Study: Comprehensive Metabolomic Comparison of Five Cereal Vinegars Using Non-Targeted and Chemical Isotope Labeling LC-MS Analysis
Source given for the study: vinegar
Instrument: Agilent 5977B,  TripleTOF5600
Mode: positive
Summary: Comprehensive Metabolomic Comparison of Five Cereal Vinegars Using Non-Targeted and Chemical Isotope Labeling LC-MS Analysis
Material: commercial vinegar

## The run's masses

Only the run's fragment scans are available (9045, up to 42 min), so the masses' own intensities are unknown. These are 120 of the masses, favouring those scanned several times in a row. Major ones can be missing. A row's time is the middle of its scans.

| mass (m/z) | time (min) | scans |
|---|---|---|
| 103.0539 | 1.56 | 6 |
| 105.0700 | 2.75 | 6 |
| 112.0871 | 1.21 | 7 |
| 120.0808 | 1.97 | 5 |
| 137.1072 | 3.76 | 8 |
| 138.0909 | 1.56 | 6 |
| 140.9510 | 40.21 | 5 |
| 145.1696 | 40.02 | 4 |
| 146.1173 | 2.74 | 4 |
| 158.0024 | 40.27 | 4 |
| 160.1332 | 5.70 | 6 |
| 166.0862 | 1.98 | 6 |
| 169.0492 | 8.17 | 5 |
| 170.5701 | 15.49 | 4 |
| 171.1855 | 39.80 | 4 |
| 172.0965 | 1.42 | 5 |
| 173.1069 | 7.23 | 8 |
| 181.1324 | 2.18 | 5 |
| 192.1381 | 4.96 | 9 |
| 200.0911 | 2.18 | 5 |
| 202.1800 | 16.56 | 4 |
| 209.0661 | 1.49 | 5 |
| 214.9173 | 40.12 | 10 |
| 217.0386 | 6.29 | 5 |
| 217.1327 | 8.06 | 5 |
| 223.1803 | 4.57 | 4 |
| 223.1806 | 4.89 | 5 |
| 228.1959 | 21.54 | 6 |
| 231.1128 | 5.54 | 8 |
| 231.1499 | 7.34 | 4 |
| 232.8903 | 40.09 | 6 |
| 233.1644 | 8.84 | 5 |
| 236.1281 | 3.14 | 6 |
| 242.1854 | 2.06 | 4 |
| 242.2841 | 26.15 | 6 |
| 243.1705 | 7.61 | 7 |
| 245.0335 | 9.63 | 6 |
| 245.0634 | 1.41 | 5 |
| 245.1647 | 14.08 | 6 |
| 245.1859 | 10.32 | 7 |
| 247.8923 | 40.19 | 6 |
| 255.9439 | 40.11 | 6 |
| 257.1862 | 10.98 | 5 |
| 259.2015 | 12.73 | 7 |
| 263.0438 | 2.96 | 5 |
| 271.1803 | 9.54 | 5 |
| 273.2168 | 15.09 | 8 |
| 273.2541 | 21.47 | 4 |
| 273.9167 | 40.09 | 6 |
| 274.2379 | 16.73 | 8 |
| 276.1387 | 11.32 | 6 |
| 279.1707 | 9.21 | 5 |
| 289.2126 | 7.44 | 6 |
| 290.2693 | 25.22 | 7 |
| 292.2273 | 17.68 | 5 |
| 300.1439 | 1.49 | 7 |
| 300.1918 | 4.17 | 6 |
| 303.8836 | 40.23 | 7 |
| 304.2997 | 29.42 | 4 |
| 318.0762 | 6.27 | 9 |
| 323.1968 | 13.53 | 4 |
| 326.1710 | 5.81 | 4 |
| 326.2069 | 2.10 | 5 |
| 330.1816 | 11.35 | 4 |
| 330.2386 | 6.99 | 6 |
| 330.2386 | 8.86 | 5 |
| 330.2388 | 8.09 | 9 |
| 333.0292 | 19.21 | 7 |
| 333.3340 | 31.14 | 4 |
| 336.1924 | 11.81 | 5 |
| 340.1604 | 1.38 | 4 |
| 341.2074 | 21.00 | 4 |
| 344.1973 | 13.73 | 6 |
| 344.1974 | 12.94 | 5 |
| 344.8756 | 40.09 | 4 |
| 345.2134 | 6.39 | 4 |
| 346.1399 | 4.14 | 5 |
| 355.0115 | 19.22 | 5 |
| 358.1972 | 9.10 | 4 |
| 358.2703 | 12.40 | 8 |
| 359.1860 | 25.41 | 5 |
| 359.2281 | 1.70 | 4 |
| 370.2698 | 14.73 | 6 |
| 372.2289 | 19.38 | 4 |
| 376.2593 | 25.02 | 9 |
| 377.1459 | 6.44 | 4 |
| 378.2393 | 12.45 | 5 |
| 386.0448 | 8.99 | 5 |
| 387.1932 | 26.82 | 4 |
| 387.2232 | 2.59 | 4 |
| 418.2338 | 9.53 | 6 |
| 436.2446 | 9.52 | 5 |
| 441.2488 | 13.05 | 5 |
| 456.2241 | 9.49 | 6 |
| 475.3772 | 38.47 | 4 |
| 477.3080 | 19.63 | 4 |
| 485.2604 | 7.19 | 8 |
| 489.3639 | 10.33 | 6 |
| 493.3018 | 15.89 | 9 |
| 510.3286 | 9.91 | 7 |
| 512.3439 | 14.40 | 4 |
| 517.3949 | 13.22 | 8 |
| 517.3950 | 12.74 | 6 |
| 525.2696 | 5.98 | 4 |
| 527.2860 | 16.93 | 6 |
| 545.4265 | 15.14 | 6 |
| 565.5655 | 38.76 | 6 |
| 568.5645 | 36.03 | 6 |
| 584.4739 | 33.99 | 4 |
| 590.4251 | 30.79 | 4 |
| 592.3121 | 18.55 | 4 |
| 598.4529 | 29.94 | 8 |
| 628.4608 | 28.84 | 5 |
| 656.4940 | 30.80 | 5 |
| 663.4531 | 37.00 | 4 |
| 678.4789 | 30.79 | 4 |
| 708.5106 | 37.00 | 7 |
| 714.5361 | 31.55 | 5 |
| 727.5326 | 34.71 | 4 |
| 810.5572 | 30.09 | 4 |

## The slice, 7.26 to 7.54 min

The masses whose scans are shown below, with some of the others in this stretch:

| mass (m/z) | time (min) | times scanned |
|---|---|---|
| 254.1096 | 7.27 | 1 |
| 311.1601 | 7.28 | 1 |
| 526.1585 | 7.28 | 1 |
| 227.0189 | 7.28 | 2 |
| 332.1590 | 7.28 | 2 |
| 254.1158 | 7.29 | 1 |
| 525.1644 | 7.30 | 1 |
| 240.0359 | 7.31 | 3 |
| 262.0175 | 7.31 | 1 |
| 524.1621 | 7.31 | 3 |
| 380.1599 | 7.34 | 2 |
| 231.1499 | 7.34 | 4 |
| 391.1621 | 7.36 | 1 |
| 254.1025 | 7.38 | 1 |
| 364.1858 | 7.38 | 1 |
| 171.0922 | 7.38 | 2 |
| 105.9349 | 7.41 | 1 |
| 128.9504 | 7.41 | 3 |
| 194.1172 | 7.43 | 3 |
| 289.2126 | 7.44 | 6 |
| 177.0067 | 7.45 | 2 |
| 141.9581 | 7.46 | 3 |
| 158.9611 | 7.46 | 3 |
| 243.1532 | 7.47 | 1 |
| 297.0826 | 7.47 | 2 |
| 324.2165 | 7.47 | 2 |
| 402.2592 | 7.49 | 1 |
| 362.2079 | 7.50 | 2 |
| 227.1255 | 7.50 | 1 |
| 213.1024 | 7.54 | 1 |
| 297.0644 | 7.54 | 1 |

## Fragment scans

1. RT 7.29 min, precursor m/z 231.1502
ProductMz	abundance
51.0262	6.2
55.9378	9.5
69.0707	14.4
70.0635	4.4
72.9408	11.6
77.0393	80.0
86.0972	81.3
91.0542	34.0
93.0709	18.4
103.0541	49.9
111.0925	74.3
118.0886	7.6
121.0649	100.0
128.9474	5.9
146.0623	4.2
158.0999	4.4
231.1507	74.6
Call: Ion C14H19N2O+, likely [M+H]+ of C14H18N2O; structure open.
Peak formulas, by exact mass:
  69.0707: C5H9+ (loss of C9H10N2O)
  77.0393: C6H5+ (loss of C8H14N2O)
  86.0972: C5H12N+ (loss of C9H7NO)
  91.0542: C7H7+ (loss of C7H12N2O)
  93.0709: C7H9+ (loss of C7H10N2O)
  103.0541: C8H7+ (loss of C6H12N2O)
  111.0925: C6H11N2+ (loss of C8H8O)
  121.0649: C8H9O+ (loss of C6H10N2)
  231.1507: C14H19N2O+ precursor

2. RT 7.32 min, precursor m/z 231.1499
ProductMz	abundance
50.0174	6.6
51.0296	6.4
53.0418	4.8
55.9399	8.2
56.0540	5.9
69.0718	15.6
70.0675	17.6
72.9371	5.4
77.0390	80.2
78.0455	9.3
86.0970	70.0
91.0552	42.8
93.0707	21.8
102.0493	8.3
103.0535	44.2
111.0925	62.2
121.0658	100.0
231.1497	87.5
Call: Ion C14H19N2O+, likely [M+H]+ of C14H18N2O; structure open.
Peak formulas, by exact mass:
  77.0390: C6H5+ (loss of C8H14N2O)
  86.0970: C5H12N+ (loss of C9H7NO)
  91.0552: C7H7+ (loss of C7H12N2O)
  93.0707: C7H9+ (loss of C7H10N2O)
  103.0535: C8H7+ (loss of C6H12N2O)
  111.0925: C6H11N2+ (loss of C8H8O)
  121.0658: C8H9O+ (loss of C6H10N2)
  231.1497: C14H19N2O+ precursor

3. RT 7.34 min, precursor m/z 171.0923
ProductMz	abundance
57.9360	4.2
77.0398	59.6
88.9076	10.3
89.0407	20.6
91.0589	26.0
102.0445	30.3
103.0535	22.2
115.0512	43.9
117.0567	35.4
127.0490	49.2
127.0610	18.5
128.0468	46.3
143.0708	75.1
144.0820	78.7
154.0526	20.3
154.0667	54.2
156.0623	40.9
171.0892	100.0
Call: Precursor loses NH3 to 154.0667, HCN to 144.0820. Low-mass fragments fit 144.0820 C10H10N+, 77.0398 C6H5+.

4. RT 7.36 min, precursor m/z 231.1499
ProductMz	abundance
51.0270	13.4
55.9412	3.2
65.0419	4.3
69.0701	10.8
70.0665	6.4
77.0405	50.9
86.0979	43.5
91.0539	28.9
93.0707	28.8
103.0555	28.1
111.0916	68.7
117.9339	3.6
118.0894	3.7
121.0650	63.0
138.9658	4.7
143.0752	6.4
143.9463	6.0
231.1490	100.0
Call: Low-mass fragments fit 111.0916 C6H11N2+, 103.0555 C8H7+, 93.0707 C7H9+, 91.0539 C7H7+, 69.0701 C5H9+. Often a marker: 91.0539 (benzyl or tropylium); isomers are possible.

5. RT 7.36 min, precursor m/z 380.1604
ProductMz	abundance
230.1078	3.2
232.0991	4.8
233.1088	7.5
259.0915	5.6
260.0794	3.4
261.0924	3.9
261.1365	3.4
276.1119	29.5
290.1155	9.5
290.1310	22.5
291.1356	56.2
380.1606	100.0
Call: Formula candidates: C21H22N3O4+, score 0.74. Top candidate: [M+H]+ of C21H21N3O4. Under C21H22N3O4+: peaks explained: 291.1356 C15H19N2O4+, 290.1155 C14H16N3O4+, 276.1119 C17H14N3O+, 261.0924 C18H13O2+, 233.1088 C16H13N2+.

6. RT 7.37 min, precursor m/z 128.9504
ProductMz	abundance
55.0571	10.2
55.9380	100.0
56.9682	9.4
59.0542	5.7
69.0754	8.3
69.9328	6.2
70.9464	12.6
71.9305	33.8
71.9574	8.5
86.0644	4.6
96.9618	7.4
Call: Reads as inorganic or metal-containing ion.

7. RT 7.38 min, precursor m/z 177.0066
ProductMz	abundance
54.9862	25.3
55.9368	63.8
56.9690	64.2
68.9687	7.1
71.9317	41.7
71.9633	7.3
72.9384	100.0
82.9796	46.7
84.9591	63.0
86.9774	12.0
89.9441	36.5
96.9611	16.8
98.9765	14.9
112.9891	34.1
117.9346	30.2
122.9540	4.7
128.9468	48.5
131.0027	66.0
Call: Reads as inorganic or metal-containing ion.

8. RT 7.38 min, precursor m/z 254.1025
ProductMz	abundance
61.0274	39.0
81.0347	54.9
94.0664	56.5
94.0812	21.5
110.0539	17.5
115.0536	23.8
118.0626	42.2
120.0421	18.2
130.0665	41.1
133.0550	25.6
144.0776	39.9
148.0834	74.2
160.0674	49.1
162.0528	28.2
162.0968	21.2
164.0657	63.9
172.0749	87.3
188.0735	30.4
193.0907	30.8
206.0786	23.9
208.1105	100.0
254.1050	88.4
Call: Low-mass fragments fit 130.0665 C9H8N+, 94.0664 C6H8N+, 81.0347 C5H5O+, 61.0274 C2H5O2+. Often a marker: 130.0665 (indole methylene); isomers are possible.

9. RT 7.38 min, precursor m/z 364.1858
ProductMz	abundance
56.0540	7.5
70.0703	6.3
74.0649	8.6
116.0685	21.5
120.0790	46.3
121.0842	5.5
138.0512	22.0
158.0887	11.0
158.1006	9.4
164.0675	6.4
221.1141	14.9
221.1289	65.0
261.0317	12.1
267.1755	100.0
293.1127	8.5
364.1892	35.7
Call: Tentative composition C18H26N3O5+.
Ranked candidates for C18H25N3O5 [M+H]+:
  0.35 Thr-Phe-Pro, CC(O)C(N)C(=O)NC(Cc1ccccc1)C(=O)N1CCCC1C(=O)O
  0.65 something else
Peak formulas, by exact mass:
  164.0675: C4H10N3O4+
  221.1141: C8H17N2O5+ (loss of C10H9N)
  221.1289: C12H17N2O2+ (loss of C6H9NO3)
  293.1127: C14H17N2O5+ (loss of C4H9N)
  364.1892: C18H26N3O5+ precursor

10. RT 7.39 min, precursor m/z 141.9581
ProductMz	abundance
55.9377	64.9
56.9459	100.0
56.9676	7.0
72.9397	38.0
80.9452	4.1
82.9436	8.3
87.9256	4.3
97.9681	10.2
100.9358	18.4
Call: Reads as inorganic or metal-containing ion.

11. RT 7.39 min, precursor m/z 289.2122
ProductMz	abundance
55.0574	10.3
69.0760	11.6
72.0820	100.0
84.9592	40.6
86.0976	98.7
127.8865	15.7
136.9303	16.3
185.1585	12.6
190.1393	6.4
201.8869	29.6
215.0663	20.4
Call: Ion C14H29N2O4+, likely [M+H]+ of C14H28N2O4; structure open. Class: Carboxylic acids and derivatives. A better scan would help confirm this.
Peak formulas, by exact mass:
  72.0820: C4H10N+
  86.0976: C5H12N+

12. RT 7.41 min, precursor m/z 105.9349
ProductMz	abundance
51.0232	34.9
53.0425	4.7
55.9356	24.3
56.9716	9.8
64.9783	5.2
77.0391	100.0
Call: No annotation.

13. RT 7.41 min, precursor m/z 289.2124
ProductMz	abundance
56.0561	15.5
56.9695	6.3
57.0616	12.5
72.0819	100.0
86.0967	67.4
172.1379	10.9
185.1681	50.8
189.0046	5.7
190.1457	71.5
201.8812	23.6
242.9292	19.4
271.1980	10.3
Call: Ion C14H29N2O4+, likely [M+H]+ of C14H28N2O4; structure open. Class: Carboxylic acids and derivatives.
Peak formulas, by exact mass:
  72.0819: C4H10N+
  86.0967: C5H12N+
  190.1457: C12H18N2+•

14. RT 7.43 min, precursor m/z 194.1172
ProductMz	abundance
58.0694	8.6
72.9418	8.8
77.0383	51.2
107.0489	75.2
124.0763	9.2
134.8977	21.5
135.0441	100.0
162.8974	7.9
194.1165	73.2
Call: Composition C11H16NO2+; not identified further.
Peak formulas, by exact mass:
  77.0383: C6H5+ (loss of C5H11NO2)
  107.0489: C7H7O+ (loss of C4H9NO)
  124.0763: C7H10NO+ (loss of C4H6O)
  135.0441: C8H7O2+ (loss of C3H9N)
  194.1165: C11H16NO2+ precursor

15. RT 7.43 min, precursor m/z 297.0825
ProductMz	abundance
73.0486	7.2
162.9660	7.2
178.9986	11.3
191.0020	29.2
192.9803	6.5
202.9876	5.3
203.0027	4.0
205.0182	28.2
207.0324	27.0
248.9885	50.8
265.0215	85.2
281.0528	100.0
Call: Reads as siloxane background ion.

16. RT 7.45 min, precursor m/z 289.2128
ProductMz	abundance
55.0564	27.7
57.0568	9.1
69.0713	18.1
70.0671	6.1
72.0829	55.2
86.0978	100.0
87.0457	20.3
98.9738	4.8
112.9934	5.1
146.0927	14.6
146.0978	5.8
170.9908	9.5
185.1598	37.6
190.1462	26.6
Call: Composition C14H29N2O4+; not identified further. A better scan would help confirm this.

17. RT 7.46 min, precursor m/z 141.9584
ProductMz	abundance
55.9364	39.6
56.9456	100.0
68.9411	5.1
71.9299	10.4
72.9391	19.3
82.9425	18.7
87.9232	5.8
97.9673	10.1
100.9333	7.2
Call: Reads as inorganic or metal-containing ion.

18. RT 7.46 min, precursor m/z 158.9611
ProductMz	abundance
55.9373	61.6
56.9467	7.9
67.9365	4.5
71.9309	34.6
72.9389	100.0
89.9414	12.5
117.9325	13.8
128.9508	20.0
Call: Reads as inorganic or metal-containing ion.

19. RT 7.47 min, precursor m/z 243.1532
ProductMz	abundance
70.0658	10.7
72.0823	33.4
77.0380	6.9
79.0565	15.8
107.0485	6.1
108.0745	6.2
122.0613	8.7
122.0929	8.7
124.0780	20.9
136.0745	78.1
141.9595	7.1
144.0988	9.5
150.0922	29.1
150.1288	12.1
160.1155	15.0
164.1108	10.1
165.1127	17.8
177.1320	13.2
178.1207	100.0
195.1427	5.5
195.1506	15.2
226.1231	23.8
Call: Precursor loses CH4S to 195.1506. Low-mass fragments fit 150.1288 C10H16N+, 70.0658 C4H8N+.

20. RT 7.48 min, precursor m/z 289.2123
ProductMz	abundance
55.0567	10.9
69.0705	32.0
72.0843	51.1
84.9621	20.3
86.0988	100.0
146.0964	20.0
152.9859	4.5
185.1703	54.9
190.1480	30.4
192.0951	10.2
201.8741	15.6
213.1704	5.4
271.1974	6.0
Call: Tentative composition C14H29N2O4+. A better scan would help confirm this. Some main peaks are unassigned, so the spectrum may be mixed.

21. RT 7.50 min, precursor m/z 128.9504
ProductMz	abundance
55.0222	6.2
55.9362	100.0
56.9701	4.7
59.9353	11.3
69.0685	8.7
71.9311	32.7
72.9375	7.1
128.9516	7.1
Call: Reads as inorganic or metal-containing ion.

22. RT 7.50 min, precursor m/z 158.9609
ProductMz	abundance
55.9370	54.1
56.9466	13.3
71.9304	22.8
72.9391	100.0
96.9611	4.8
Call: Reads as inorganic or metal-containing ion.

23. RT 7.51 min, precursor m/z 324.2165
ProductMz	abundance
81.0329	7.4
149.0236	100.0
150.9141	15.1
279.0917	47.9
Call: Composition C18H30NO4+; not identified further. Class: Benzene and substituted derivatives.
Peak formulas, by exact mass:
  81.0329: C5H5O+
  149.0236: C8H5O3+

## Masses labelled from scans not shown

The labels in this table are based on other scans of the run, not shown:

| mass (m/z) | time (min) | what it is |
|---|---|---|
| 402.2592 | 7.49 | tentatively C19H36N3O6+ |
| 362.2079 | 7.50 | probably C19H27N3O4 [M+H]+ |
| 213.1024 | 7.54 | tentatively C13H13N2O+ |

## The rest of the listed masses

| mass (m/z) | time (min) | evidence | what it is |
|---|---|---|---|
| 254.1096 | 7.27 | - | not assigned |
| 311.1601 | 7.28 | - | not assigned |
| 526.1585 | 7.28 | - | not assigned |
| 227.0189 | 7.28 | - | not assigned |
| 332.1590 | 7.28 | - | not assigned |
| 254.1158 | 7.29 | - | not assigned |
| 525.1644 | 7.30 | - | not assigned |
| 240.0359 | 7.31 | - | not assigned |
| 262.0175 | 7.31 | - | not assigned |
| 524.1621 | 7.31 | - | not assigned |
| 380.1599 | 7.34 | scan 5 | not assigned |
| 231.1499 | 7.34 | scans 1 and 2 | probably C14H18N2O [M+H]+ |
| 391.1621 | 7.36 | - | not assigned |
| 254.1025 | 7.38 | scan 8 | not assigned |
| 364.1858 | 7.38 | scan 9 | tentatively C18H26N3O5+ |
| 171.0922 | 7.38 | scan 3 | not assigned |
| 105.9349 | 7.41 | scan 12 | not assigned |
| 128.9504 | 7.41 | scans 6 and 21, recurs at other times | probably an inorganic or metal-containing ion (perhaps background, or a peak's tail) |
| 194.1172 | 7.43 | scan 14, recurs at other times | C11H16NO2+ (perhaps background, or a peak's tail) |
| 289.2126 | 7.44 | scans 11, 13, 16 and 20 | probably C14H28N2O4 [M+H]+ |
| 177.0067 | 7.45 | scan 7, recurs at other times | probably an inorganic or metal-containing ion (perhaps background, or a peak's tail) |
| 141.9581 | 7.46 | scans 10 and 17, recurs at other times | probably an inorganic or metal-containing ion (perhaps background, or a peak's tail) |
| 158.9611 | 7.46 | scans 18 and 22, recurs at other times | probably an inorganic or metal-containing ion (perhaps background, or a peak's tail) |
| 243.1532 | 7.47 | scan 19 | not assigned |
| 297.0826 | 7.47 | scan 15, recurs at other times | probably a siloxane background ion (perhaps background, or a peak's tail) |
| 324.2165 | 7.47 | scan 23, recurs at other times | C18H30NO4+ (perhaps background, or a peak's tail) |
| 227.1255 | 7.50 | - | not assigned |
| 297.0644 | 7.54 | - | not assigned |